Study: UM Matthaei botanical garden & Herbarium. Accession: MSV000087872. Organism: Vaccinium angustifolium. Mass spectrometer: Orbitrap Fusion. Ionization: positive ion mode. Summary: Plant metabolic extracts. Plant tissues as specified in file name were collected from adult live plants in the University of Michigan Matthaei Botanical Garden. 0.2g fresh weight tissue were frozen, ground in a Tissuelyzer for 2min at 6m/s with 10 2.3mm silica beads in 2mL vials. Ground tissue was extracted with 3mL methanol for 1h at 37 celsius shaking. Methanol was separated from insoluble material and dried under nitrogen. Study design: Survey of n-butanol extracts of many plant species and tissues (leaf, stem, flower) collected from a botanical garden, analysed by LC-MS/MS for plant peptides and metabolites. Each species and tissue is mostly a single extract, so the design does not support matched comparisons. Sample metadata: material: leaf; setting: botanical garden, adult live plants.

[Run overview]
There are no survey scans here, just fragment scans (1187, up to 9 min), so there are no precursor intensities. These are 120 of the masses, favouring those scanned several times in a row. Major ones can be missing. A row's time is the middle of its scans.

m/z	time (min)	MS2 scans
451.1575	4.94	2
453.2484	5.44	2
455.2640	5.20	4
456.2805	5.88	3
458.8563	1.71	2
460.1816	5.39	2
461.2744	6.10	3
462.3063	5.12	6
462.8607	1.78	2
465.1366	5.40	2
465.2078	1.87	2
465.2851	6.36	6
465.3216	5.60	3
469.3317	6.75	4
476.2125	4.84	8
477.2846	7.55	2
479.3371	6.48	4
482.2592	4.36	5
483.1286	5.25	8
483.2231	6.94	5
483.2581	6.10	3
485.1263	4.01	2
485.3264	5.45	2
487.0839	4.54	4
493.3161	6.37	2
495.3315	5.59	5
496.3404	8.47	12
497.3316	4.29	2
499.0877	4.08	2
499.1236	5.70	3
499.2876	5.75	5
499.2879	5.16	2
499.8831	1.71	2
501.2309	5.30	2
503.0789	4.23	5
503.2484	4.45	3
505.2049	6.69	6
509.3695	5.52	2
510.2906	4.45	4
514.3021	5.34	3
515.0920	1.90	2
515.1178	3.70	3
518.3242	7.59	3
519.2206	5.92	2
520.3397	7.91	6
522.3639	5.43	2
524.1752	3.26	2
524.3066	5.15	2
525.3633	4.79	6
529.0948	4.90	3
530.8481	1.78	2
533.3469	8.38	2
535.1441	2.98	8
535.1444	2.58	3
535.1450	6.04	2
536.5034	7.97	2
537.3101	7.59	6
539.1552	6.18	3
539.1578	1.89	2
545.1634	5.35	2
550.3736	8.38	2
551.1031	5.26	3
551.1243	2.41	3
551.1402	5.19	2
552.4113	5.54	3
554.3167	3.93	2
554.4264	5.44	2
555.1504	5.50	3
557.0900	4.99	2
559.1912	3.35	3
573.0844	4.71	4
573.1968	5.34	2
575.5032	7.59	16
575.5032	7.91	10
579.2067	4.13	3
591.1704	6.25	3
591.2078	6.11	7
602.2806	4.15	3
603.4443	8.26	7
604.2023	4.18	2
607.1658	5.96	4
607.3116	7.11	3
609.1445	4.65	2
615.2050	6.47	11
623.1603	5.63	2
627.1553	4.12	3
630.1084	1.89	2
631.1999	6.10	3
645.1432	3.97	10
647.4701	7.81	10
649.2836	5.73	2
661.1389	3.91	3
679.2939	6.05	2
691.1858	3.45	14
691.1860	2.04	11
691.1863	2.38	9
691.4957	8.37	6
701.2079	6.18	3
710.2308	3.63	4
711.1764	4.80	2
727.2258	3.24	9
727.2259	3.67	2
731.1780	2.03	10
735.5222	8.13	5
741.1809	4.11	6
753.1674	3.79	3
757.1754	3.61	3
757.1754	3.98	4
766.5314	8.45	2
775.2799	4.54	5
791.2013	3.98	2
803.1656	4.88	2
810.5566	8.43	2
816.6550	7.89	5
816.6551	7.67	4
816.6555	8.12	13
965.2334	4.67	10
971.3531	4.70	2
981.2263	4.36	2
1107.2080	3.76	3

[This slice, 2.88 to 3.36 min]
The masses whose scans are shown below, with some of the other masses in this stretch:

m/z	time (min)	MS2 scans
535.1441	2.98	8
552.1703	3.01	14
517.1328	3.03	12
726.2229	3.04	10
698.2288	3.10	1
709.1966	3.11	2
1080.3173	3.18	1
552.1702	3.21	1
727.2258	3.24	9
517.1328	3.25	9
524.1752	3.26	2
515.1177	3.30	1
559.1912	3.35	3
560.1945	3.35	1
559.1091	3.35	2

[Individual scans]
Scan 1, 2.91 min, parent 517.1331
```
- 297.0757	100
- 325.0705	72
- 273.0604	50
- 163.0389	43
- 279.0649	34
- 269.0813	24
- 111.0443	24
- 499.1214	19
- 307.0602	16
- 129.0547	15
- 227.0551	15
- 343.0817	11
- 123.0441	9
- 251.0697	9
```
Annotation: Tentatively Isochlorogenic acid A, O=C(C=Cc1ccc(O)c(O)c1)OC1CC(O)(C(=O)O)CC(OC(=O)C=Cc2ccc(O)c(O)c2)C1O or a related isomer (C25H24O12, [M+H]+).
Peaks:
  343.0817 = C18H15O7+
  325.0705 = C18H13O6+
  307.0602 = C18H11O5+
  297.0757 = C17H13O5+
  279.0649 = C17H11O4+
  273.0604 = C11H13O8+
  269.0813 = C16H13O4+
  251.0697 = C16H11O3+
  227.0551 = C10H11O6+
  163.0389 = C9H7O3+
  129.0547 = C6H9O3+
  123.0441 = C7H7O2+
  111.0443 = C6H7O2+

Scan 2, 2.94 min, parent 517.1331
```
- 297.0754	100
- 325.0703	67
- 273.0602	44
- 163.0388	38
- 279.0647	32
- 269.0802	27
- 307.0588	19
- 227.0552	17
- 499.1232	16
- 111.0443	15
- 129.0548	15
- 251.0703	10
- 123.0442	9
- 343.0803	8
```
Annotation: Tentatively Isochlorogenic acid A, O=C(C=Cc1ccc(O)c(O)c1)OC1CC(O)(C(=O)O)CC(OC(=O)C=Cc2ccc(O)c(O)c2)C1O or a related isomer (C25H24O12, [M+H]+).
Peaks:
  499.1232 = C25H23O11+ loss of H2O
  343.0803 = C18H15O7+
  325.0703 = C18H13O6+
  297.0754 = C17H13O5+
  279.0647 = C17H11O4+
  273.0602 = C11H13O8+
  269.0802 = C16H13O4+
  251.0703 = C16H11O3+
  227.0552 = C10H11O6+
  163.0388 = C9H7O3+
  129.0548 = C6H9O3+
  123.0442 = C7H7O2+
  111.0443 = C6H7O2+

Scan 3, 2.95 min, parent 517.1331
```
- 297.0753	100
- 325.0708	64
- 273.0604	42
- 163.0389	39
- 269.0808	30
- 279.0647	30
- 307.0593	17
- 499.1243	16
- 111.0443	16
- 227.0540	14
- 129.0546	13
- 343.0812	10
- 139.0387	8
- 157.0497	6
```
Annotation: Tentatively Isochlorogenic acid A, O=C(C=Cc1ccc(O)c(O)c1)OC1CC(O)(C(=O)O)CC(OC(=O)C=Cc2ccc(O)c(O)c2)C1O or a related isomer (C25H24O12, [M+H]+).
Peaks:
  499.1243 = C25H23O11+ loss of H2O
  343.0812 = C18H15O7+
  325.0708 = C18H13O6+
  307.0593 = C18H11O5+
  297.0753 = C17H13O5+
  279.0647 = C17H11O4+
  273.0604 = C11H13O8+
  269.0808 = C16H13O4+
  163.0389 = C9H7O3+
  157.0497 = C7H9O4+
  139.0387 = C7H7O3+
  129.0546 = C6H9O3+
  111.0443 = C6H7O2+

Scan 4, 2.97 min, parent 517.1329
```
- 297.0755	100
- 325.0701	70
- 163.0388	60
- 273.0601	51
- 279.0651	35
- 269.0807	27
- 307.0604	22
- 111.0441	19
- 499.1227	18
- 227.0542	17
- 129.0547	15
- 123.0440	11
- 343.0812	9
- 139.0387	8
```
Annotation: Tentatively Isochlorogenic acid A, O=C(C=Cc1ccc(O)c(O)c1)OC1CC(O)(C(=O)O)CC(OC(=O)C=Cc2ccc(O)c(O)c2)C1O or a related isomer (C25H24O12, [M+H]+).
Peaks:
  499.1227 = C25H23O11+ loss of H2O
  343.0812 = C18H15O7+
  325.0701 = C18H13O6+
  307.0604 = C18H11O5+
  297.0755 = C17H13O5+
  279.0651 = C17H11O4+
  273.0601 = C11H13O8+
  269.0807 = C16H13O4+
  163.0388 = C9H7O3+
  139.0387 = C7H7O3+
  129.0547 = C6H9O3+
  123.0440 = C7H7O2+
  111.0441 = C6H7O2+

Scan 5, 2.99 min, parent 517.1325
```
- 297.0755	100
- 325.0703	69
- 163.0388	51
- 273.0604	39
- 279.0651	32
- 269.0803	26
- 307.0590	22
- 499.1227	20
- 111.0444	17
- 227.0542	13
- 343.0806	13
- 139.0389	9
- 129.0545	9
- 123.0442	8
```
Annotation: Tentatively Isochlorogenic acid A, O=C(C=Cc1ccc(O)c(O)c1)OC1CC(O)(C(=O)O)CC(OC(=O)C=Cc2ccc(O)c(O)c2)C1O or a related isomer (C25H24O12, [M+H]+).
Peaks:
  499.1227 = C25H23O11+ loss of H2O
  343.0806 = C18H15O7+
  325.0703 = C18H13O6+
  297.0755 = C17H13O5+
  279.0651 = C17H11O4+
  273.0604 = C11H13O8+
  269.0803 = C16H13O4+
  227.0542 = C10H11O6+
  163.0388 = C9H7O3+
  139.0389 = C7H7O3+
  129.0545 = C6H9O3+
  123.0442 = C7H7O2+
  111.0444 = C6H7O2+

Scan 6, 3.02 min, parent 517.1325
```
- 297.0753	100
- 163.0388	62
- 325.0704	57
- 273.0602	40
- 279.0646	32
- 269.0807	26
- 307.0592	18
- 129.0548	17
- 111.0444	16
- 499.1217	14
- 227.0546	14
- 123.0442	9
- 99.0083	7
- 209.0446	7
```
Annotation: Tentatively Isochlorogenic acid A, O=C(C=Cc1ccc(O)c(O)c1)OC1CC(O)(C(=O)O)CC(OC(=O)C=Cc2ccc(O)c(O)c2)C1O or a related isomer (C25H24O12, [M+H]+).
Peaks:
  325.0704 = C18H13O6+
  307.0592 = C18H11O5+
  297.0753 = C17H13O5+
  279.0646 = C17H11O4+
  273.0602 = C11H13O8+
  269.0807 = C16H13O4+
  227.0546 = C10H11O6+
  209.0446 = C10H9O5+
  163.0388 = C9H7O3+
  129.0548 = C6H9O3+
  123.0442 = C7H7O2+
  111.0444 = C6H7O2+
  99.0083 = C4H3O3+

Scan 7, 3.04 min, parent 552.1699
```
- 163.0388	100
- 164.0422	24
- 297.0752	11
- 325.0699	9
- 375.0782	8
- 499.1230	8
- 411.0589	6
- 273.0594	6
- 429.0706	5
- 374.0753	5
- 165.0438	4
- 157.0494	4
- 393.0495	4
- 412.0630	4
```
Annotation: Ion C25H30NO13+, likely [M+NH4]+ of C25H26O13; structure open.
Peaks:
  499.1230 = C25H23O11+ loss of 2 H2O + NH3
  325.0699 = C18H13O6+
  297.0752 = C17H13O5+
  163.0388 = C9H7O3+

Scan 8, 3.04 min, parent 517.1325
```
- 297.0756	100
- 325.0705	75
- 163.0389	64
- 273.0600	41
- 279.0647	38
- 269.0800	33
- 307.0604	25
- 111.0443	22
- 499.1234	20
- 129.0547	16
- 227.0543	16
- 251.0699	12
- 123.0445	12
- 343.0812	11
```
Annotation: Tentatively Isochlorogenic acid A, O=C(C=Cc1ccc(O)c(O)c1)OC1CC(O)(C(=O)O)CC(OC(=O)C=Cc2ccc(O)c(O)c2)C1O or a related isomer (C25H24O12, [M+H]+).
Peaks:
  499.1234 = C25H23O11+ loss of H2O
  343.0812 = C18H15O7+
  325.0705 = C18H13O6+
  307.0604 = C18H11O5+
  297.0756 = C17H13O5+
  279.0647 = C17H11O4+
  273.0600 = C11H13O8+
  269.0800 = C16H13O4+
  251.0699 = C16H11O3+
  227.0543 = C10H11O6+
  163.0389 = C9H7O3+
  129.0547 = C6H9O3+
  123.0445 = C7H7O2+
  111.0443 = C6H7O2+

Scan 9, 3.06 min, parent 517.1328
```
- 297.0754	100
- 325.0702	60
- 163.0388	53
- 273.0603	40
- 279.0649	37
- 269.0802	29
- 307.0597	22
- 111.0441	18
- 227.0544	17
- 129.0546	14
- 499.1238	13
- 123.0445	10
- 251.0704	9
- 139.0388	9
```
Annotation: Tentatively Isochlorogenic acid A, O=C(C=Cc1ccc(O)c(O)c1)OC1CC(O)(C(=O)O)CC(OC(=O)C=Cc2ccc(O)c(O)c2)C1O or a related isomer (C25H24O12, [M+H]+).
Peaks:
  499.1238 = C25H23O11+ loss of H2O
  325.0702 = C18H13O6+
  307.0597 = C18H11O5+
  297.0754 = C17H13O5+
  279.0649 = C17H11O4+
  273.0603 = C11H13O8+
  269.0802 = C16H13O4+
  251.0704 = C16H11O3+
  227.0544 = C10H11O6+
  163.0388 = C9H7O3+
  139.0388 = C7H7O3+
  129.0546 = C6H9O3+
  123.0445 = C7H7O2+
  111.0441 = C6H7O2+

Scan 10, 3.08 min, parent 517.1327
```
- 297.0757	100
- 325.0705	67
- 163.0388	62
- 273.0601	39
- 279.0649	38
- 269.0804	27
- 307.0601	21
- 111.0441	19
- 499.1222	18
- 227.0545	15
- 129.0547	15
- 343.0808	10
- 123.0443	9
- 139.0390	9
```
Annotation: Tentatively Isochlorogenic acid A, O=C(C=Cc1ccc(O)c(O)c1)OC1CC(O)(C(=O)O)CC(OC(=O)C=Cc2ccc(O)c(O)c2)C1O or a related isomer (C25H24O12, [M+H]+).
Peaks:
  499.1222 = C25H23O11+ loss of H2O
  343.0808 = C18H15O7+
  325.0705 = C18H13O6+
  307.0601 = C18H11O5+
  297.0757 = C17H13O5+
  279.0649 = C17H11O4+
  273.0601 = C11H13O8+
  269.0804 = C16H13O4+
  227.0545 = C10H11O6+
  163.0388 = C9H7O3+
  139.0390 = C7H7O3+
  129.0547 = C6H9O3+
  123.0443 = C7H7O2+
  111.0441 = C6H7O2+

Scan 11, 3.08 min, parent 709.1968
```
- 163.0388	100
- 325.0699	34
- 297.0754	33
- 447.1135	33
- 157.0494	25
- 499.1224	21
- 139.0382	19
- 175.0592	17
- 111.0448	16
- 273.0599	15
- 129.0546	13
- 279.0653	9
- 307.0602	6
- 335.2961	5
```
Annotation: Tentatively O=C(OC1CC(O)(C(=O)O)CC(O)C1O)C1C(C(=O)OC2CC(O)(C(=O)O)CC(O)C2O)C(c2ccc(O)c(O)c2)C1c1ccc(O)c(O)c1 or a related isomer (C32H36O18, [M+H]+).
Peaks:
  499.1224 = C25H23O11+
  447.1135 = C18H23O13+
  325.0699 = C18H13O6+
  307.0602 = C18H11O5+
  297.0754 = C17H13O5+
  279.0653 = C17H11O4+
  273.0599 = C11H13O8+
  163.0388 = C9H7O3+
  157.0494 = C7H9O4+
  139.0382 = C7H7O3+
  129.0546 = C6H9O3+
  111.0448 = C6H7O2+
Chance of each structure for C32H36O18 [M+H]+:
  O=C(OC1CC(O)(C(=O)O)CC(O)C1O)C1C(C(=O)OC2CC(O)(C(=O)O)CC(O)C2O)C(c2ccc(O)c(O)c2)C1c1ccc(O)c(O)c1 0.15
  other 0.85

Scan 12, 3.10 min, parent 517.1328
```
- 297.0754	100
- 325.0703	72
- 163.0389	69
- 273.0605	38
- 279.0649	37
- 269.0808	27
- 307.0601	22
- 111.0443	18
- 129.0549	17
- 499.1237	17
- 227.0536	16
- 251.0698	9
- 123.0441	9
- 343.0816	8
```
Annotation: Tentatively Isochlorogenic acid A, O=C(C=Cc1ccc(O)c(O)c1)OC1CC(O)(C(=O)O)CC(OC(=O)C=Cc2ccc(O)c(O)c2)C1O or a related isomer (C25H24O12, [M+H]+).
Peaks:
  499.1237 = C25H23O11+ loss of H2O
  343.0816 = C18H15O7+
  325.0703 = C18H13O6+
  307.0601 = C18H11O5+
  297.0754 = C17H13O5+
  279.0649 = C17H11O4+
  273.0605 = C11H13O8+
  269.0808 = C16H13O4+
  251.0698 = C16H11O3+
  163.0389 = C9H7O3+
  129.0549 = C6H9O3+
  123.0441 = C7H7O2+
  111.0443 = C6H7O2+

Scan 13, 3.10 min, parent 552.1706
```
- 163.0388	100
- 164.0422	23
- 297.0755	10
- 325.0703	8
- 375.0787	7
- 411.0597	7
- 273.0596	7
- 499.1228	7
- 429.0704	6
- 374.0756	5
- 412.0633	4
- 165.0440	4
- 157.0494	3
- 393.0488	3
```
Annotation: Ion C25H30NO13+, likely [M+NH4]+ of C25H26O13; structure open.
Peaks:
  499.1228 = C25H23O11+ loss of 2 H2O + NH3
  325.0703 = C18H13O6+
  297.0755 = C17H13O5+
  273.0596 = C11H13O8+
  163.0388 = C9H7O3+

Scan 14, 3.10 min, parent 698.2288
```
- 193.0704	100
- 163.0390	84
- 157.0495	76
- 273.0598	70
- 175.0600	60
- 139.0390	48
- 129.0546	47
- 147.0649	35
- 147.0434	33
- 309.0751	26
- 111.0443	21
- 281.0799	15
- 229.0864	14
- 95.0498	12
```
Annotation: Tentative composition C31H40NO17+.
Peaks:
  309.0751 = C18H13O5+
  281.0799 = C17H13O4+
  273.0598 = C11H13O8+
  229.0864 = C14H13O3+
  193.0704 = C7H13O6+
  175.0600 = C7H11O5+
  163.0390 = C9H7O3+
  157.0495 = C7H9O4+
  147.0649 = C6H11O4+
  147.0434 = C9H7O2+
  139.0390 = C7H7O3+
  129.0546 = C6H9O3+
  111.0443 = C6H7O2+
  95.0498 = C6H7O+

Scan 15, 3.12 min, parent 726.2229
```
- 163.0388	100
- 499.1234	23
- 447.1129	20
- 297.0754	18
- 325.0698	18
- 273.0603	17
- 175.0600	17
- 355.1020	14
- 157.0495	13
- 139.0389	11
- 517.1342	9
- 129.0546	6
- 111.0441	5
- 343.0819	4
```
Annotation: Ion C32H40NO18+, likely [M+NH4]+ of C32H36O18; structure open.
Peaks:
  517.1342 = C25H25O12+
  499.1234 = C25H23O11+
  447.1129 = C18H23O13+
  355.1020 = C16H19O9+
  343.0819 = C18H15O7+
  325.0698 = C18H13O6+
  297.0754 = C17H13O5+
  273.0603 = C11H13O8+
  175.0600 = C7H11O5+
  163.0388 = C9H7O3+
  157.0495 = C7H9O4+
  139.0389 = C7H7O3+
  129.0546 = C6H9O3+
  111.0441 = C6H7O2+
Chance of each structure for C32H36O18 [M+NH4]+:
  O=C(OC1CC(O)(C(=O)O)CC(O)C1O)C1C(C(=O)OC2CC(O)(C(=O)O)CC(O)C2O)C(c2ccc(O)c(O)c2)C1c1ccc(O)c(O)c1 0.11
  other 0.89

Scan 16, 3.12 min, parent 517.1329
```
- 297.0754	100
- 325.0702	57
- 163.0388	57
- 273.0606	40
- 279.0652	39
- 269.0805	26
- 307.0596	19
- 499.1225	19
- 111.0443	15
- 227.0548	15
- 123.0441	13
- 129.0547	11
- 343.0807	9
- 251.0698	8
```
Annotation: Tentatively Isochlorogenic acid A, O=C(C=Cc1ccc(O)c(O)c1)OC1CC(O)(C(=O)O)CC(OC(=O)C=Cc2ccc(O)c(O)c2)C1O or a related isomer (C25H24O12, [M+H]+).
Peaks:
  499.1225 = C25H23O11+ loss of H2O
  343.0807 = C18H15O7+
  325.0702 = C18H13O6+
  307.0596 = C18H11O5+
  297.0754 = C17H13O5+
  279.0652 = C17H11O4+
  273.0606 = C11H13O8+
  269.0805 = C16H13O4+
  251.0698 = C16H11O3+
  227.0548 = C10H11O6+
  163.0388 = C9H7O3+
  129.0547 = C6H9O3+
  123.0441 = C7H7O2+
  111.0443 = C6H7O2+

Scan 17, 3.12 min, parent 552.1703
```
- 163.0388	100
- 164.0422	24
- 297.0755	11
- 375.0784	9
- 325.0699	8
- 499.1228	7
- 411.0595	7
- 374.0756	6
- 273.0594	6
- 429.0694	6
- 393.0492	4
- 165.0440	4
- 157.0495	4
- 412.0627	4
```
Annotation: Ion C25H30NO13+, likely [M+NH4]+ of C25H26O13; structure open.
Peaks:
  499.1228 = C25H23O11+ loss of 2 H2O + NH3
  429.0694 = C17H17O13+
  325.0699 = C18H13O6+
  297.0755 = C17H13O5+
  163.0388 = C9H7O3+

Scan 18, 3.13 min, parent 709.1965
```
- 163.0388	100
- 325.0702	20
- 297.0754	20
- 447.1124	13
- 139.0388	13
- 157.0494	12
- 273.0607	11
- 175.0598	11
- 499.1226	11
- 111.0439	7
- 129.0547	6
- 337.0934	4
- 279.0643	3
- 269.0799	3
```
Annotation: Tentatively O=C(OC1CC(O)(C(=O)O)CC(O)C1O)C1C(C(=O)OC2CC(O)(C(=O)O)CC(O)C2O)C(c2ccc(O)c(O)c2)C1c1ccc(O)c(O)c1 or a related isomer (C32H36O18, [M+H]+).
Peaks:
  499.1226 = C25H23O11+
  447.1124 = C18H23O13+
  325.0702 = C18H13O6+
  297.0754 = C17H13O5+
  273.0607 = C11H13O8+
  175.0598 = C7H11O5+
  163.0388 = C9H7O3+
  157.0494 = C7H9O4+
  139.0388 = C7H7O3+
  129.0547 = C6H9O3+
  111.0439 = C6H7O2+
Chance of each structure for C32H36O18 [M+H]+:
  O=C(OC1CC(O)(C(=O)O)CC(O)C1O)C1C(C(=O)OC2CC(O)(C(=O)O)CC(O)C2O)C(c2ccc(O)c(O)c2)C1c1ccc(O)c(O)c1 0.15
  other 0.85

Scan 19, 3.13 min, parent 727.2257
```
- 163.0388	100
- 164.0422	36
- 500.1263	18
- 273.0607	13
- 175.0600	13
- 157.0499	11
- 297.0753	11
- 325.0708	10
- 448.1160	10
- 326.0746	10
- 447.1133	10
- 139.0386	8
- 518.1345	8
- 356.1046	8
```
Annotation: Ion C32H40NO18+, likely [M+NH4]+ of C32H36O18; structure open. What was isolated is the M+1 isotope of that ion.

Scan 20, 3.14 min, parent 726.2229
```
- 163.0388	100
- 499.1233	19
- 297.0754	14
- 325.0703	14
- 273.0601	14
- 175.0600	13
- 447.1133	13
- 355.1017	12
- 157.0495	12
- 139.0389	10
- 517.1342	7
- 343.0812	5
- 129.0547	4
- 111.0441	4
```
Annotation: Ion C32H40NO18+, likely [M+NH4]+ of C32H36O18; structure open.
Peaks:
  517.1342 = C25H25O12+
  499.1233 = C25H23O11+
  447.1133 = C18H23O13+
  355.1017 = C16H19O9+
  343.0812 = C18H15O7+
  325.0703 = C18H13O6+
  297.0754 = C17H13O5+
  273.0601 = C11H13O8+
  175.0600 = C7H11O5+
  163.0388 = C9H7O3+
  157.0495 = C7H9O4+
  139.0389 = C7H7O3+
  129.0547 = C6H9O3+
Chance of each structure for C32H36O18 [M+NH4]+:
  O=C(OC1CC(O)(C(=O)O)CC(O)C1O)C1C(C(=O)OC2CC(O)(C(=O)O)CC(O)C2O)C(c2ccc(O)c(O)c2)C1c1ccc(O)c(O)c1 0.11
  other 0.89

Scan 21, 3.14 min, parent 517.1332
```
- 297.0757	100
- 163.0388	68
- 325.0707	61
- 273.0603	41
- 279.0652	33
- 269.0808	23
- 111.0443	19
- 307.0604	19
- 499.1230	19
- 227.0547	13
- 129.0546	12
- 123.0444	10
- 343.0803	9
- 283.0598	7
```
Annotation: Tentatively Isochlorogenic acid A, O=C(C=Cc1ccc(O)c(O)c1)OC1CC(O)(C(=O)O)CC(OC(=O)C=Cc2ccc(O)c(O)c2)C1O or a related isomer (C25H24O12, [M+H]+).
Peaks:
  499.1230 = C25H23O11+ loss of H2O
  343.0803 = C18H15O7+
  325.0707 = C18H13O6+
  307.0604 = C18H11O5+
  297.0757 = C17H13O5+
  283.0598 = C16H11O5+
  279.0652 = C17H11O4+
  273.0603 = C11H13O8+
  269.0808 = C16H13O4+
  227.0547 = C10H11O6+
  163.0388 = C9H7O3+
  129.0546 = C6H9O3+
  123.0444 = C7H7O2+
  111.0443 = C6H7O2+

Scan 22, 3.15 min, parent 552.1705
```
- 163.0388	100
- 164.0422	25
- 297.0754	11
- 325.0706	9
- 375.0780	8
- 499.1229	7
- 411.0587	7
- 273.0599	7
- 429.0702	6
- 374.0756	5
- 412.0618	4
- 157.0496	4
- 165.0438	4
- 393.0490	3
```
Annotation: Ion C25H30NO13+, likely [M+NH4]+ of C25H26O13; structure open.
Peaks:
  499.1229 = C25H23O11+ loss of 2 H2O + NH3
  411.0587 = C17H15O12+
  325.0706 = C18H13O6+
  297.0754 = C17H13O5+
  273.0599 = C11H13O8+
  163.0388 = C9H7O3+

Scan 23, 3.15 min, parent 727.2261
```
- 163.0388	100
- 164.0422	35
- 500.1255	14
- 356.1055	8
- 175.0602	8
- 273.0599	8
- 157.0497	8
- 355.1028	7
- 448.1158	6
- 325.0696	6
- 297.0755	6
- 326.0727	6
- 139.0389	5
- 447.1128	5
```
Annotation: Ion C32H40NO18+, likely [M+NH4]+ of C32H36O18; structure open. What was isolated is the M+1 isotope of that ion.

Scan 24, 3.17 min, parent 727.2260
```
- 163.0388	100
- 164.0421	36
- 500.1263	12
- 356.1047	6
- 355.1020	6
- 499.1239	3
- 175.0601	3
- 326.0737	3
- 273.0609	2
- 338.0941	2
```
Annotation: Ion C32H40NO18+, likely [M+NH4]+ of C32H36O18; structure open. What was isolated is the M+1 isotope of that ion.

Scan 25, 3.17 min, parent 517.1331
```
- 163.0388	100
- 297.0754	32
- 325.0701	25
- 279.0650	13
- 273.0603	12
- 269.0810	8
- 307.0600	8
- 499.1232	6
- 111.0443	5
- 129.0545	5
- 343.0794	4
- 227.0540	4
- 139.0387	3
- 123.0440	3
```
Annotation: Tentatively Isochlorogenic acid A, O=C(C=Cc1ccc(O)c(O)c1)OC1CC(O)(C(=O)O)CC(OC(=O)C=Cc2ccc(O)c(O)c2)C1O or a related isomer (C25H24O12, [M+H]+).
Peaks:
  499.1232 = C25H23O11+ loss of H2O
  325.0701 = C18H13O6+
  307.0600 = C18H11O5+
  297.0754 = C17H13O5+
  279.0650 = C17H11O4+
  273.0603 = C11H13O8+
  269.0810 = C16H13O4+
  163.0388 = C9H7O3+
  129.0545 = C6H9O3+
  111.0443 = C6H7O2+

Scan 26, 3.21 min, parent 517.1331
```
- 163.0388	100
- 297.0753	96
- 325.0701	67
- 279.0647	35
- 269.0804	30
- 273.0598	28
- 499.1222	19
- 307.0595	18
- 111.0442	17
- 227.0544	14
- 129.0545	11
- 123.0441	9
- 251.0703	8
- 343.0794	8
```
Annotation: The ion is C25H25O12+.
Peaks:
  499.1222 = C25H23O11+ loss of H2O
  325.0701 = C18H13O6+
  307.0595 = C18H11O5+
  297.0753 = C17H13O5+
  279.0647 = C17H11O4+
  273.0598 = C11H13O8+
  269.0804 = C16H13O4+
  251.0703 = C16H11O3+
  227.0544 = C10H11O6+
  163.0388 = C9H7O3+
  129.0545 = C6H9O3+
  123.0441 = C7H7O2+
  111.0442 = C6H7O2+

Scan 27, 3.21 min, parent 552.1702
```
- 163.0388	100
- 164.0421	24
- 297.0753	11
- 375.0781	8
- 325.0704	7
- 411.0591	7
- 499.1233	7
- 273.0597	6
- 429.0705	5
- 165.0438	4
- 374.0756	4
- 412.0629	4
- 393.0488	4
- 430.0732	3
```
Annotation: Ion C25H30NO13+, likely [M+NH4]+ of C25H26O13; structure open.
Peaks:
  499.1233 = C25H23O11+ loss of 2 H2O + NH3
  325.0704 = C18H13O6+
  297.0753 = C17H13O5+
  273.0597 = C11H13O8+
  163.0388 = C9H7O3+

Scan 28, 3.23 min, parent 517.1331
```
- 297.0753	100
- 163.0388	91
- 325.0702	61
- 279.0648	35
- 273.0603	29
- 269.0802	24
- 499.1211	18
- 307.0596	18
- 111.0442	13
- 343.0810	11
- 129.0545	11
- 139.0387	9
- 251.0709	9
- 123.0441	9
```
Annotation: The ion is C25H25O12+.
Peaks:
  343.0810 = C18H15O7+
  325.0702 = C18H13O6+
  307.0596 = C18H11O5+
  297.0753 = C17H13O5+
  279.0648 = C17H11O4+
  273.0603 = C11H13O8+
  269.0802 = C16H13O4+
  251.0709 = C16H11O3+
  163.0388 = C9H7O3+
  139.0387 = C7H7O3+
  129.0545 = C6H9O3+
  123.0441 = C7H7O2+
  111.0442 = C6H7O2+

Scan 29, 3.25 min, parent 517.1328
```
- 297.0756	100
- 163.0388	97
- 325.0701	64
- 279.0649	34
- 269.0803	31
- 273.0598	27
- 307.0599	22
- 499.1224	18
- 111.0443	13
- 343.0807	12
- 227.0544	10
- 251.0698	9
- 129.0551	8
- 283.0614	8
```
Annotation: The ion is C25H25O12+.
Peaks:
  499.1224 = C25H23O11+ loss of H2O
  343.0807 = C18H15O7+
  325.0701 = C18H13O6+
  307.0599 = C18H11O5+
  297.0756 = C17H13O5+
  283.0614 = C16H11O5+
  279.0649 = C17H11O4+
  273.0598 = C11H13O8+
  269.0803 = C16H13O4+
  251.0698 = C16H11O3+
  227.0544 = C10H11O6+
  163.0388 = C9H7O3+
  129.0551 = C6H9O3+
  111.0443 = C6H7O2+

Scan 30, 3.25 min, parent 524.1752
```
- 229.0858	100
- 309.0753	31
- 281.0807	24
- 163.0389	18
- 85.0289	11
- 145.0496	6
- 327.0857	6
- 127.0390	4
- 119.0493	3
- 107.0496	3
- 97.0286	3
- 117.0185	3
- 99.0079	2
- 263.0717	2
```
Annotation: Tentative composition C24H30NO12+.
Peaks:
  327.0857 = C18H15O6+
  281.0807 = C17H13O4+
  229.0858 = C14H13O3+
  163.0389 = C9H7O3+
  145.0496 = C6H9O4+
  127.0390 = C6H7O3+
  85.0289 = C4H5O2+

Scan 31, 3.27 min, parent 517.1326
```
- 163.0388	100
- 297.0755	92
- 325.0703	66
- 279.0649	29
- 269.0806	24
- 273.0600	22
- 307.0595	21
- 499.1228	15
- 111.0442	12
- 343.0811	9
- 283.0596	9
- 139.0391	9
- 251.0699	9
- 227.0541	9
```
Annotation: The ion is C25H25O12+.
Peaks:
  499.1228 = C25H23O11+ loss of H2O
  343.0811 = C18H15O7+
  325.0703 = C18H13O6+
  307.0595 = C18H11O5+
  297.0755 = C17H13O5+
  283.0596 = C16H11O5+
  279.0649 = C17H11O4+
  273.0600 = C11H13O8+
  269.0806 = C16H13O4+
  251.0699 = C16H11O3+
  163.0388 = C9H7O3+
  139.0391 = C7H7O3+
  111.0442 = C6H7O2+

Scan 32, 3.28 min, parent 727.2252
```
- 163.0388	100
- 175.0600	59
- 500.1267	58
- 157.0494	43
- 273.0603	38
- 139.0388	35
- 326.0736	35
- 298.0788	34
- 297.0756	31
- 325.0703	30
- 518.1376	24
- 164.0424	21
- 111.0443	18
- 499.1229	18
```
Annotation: The ion is C32H40NO18+. What was isolated is the M+1 isotope of that ion.

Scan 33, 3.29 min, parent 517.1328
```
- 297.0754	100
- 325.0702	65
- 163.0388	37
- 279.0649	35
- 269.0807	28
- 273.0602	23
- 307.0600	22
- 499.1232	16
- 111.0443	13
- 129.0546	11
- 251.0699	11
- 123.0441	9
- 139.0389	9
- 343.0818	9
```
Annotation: The ion is C25H25O12+.
Peaks:
  499.1232 = C25H23O11+ loss of H2O
  343.0818 = C18H15O7+
  325.0702 = C18H13O6+
  307.0600 = C18H11O5+
  297.0754 = C17H13O5+
  279.0649 = C17H11O4+
  273.0602 = C11H13O8+
  269.0807 = C16H13O4+
  251.0699 = C16H11O3+
  163.0388 = C9H7O3+
  139.0389 = C7H7O3+
  129.0546 = C6H9O3+
  123.0441 = C7H7O2+
  111.0443 = C6H7O2+

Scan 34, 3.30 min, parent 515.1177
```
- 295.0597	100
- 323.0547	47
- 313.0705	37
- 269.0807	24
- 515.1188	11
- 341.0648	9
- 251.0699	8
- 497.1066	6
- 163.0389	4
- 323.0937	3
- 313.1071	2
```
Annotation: The ion is C25H23O12+.
Peaks:
  515.1188 = C25H23O12+ (precursor)
  497.1066 = C25H21O11+ loss of H2O
  341.0648 = C18H13O7+
  323.0547 = C18H11O6+
  313.0705 = C17H13O6+
  295.0597 = C17H11O5+
  269.0807 = C16H13O4+
  251.0699 = C16H11O3+
  163.0389 = C9H7O3+
Chance of each structure for C25H22O12 [M+H]+:
  O=C(O)C1=CC(O)C(O)C(OC(=O)C2=Cc3cc(O)c(O)cc3C(c3ccc(O)c(O)c3)C2C(=O)O)C1 0.14
  O=C(O)C=Cc1ccc(O)c2c1C(C(=O)OC1CC(C(=O)O)=CC(O)C1O)C(c1ccc(O)c(O)c1)O2 0.05
  other 0.81

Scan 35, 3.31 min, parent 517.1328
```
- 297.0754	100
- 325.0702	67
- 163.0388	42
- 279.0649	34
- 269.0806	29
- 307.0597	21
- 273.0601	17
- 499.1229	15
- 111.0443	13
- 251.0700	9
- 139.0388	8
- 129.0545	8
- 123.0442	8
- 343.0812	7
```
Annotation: The ion is C25H25O12+.
Peaks:
  499.1229 = C25H23O11+ loss of H2O
  343.0812 = C18H15O7+
  325.0702 = C18H13O6+
  307.0597 = C18H11O5+
  297.0754 = C17H13O5+
  279.0649 = C17H11O4+
  273.0601 = C11H13O8+
  269.0806 = C16H13O4+
  251.0700 = C16H11O3+
  163.0388 = C9H7O3+
  139.0388 = C7H7O3+
  129.0545 = C6H9O3+
  123.0442 = C7H7O2+
  111.0443 = C6H7O2+

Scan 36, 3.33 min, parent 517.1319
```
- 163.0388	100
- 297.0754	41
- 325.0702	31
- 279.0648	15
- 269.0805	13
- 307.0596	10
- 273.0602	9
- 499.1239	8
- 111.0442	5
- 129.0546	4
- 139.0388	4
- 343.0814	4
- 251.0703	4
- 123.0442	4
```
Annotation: The ion is C25H25O12+.
Peaks:
  499.1239 = C25H23O11+ loss of H2O
  343.0814 = C18H15O7+
  325.0702 = C18H13O6+
  307.0596 = C18H11O5+
  297.0754 = C17H13O5+
  279.0648 = C17H11O4+
  273.0602 = C11H13O8+
  269.0805 = C16H13O4+
  163.0388 = C9H7O3+
  139.0388 = C7H7O3+
  129.0546 = C6H9O3+
  111.0442 = C6H7O2+

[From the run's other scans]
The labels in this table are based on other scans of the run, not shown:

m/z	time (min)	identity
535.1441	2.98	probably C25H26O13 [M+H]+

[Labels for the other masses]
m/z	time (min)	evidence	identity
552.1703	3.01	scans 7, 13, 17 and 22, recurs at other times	probably C25H26O13 [M+NH4]+ (perhaps background, or a peak's tail)
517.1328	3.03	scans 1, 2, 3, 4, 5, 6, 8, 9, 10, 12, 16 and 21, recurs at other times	tentatively Isochlorogenic acid A or an isomer, C25H24O12 [M+H]+ (perhaps background, or a peak's tail)
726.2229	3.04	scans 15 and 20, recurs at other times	probably C32H36O18 [M+NH4]+ (perhaps background, or a peak's tail)
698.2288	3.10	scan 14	tentatively C31H40NO17+
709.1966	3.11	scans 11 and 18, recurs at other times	tentatively O=C(OC1CC(O)(C(=O)O)CC(O)C1O)C1C(C(=O)OC2CC(O)(C(=O)O)CC(O)C2O)C(c2ccc(O)c(O)c2)C1c1ccc(O)c(O)c1 or an isomer, C32H36O18 [M+H]+ (perhaps background, or a peak's tail)
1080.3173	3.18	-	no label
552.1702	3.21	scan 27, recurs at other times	probably C25H26O13 [M+NH4]+ (perhaps background, or a peak's tail)
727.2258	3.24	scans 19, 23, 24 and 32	perhaps an isotope peak of C32H40NO18+
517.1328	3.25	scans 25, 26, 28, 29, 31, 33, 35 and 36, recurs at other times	tentatively Isochlorogenic acid A or an isomer, C25H24O12 [M+H]+ (perhaps background, or a peak's tail)
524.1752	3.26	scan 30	tentatively C24H30NO12+
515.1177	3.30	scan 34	C25H23O12+
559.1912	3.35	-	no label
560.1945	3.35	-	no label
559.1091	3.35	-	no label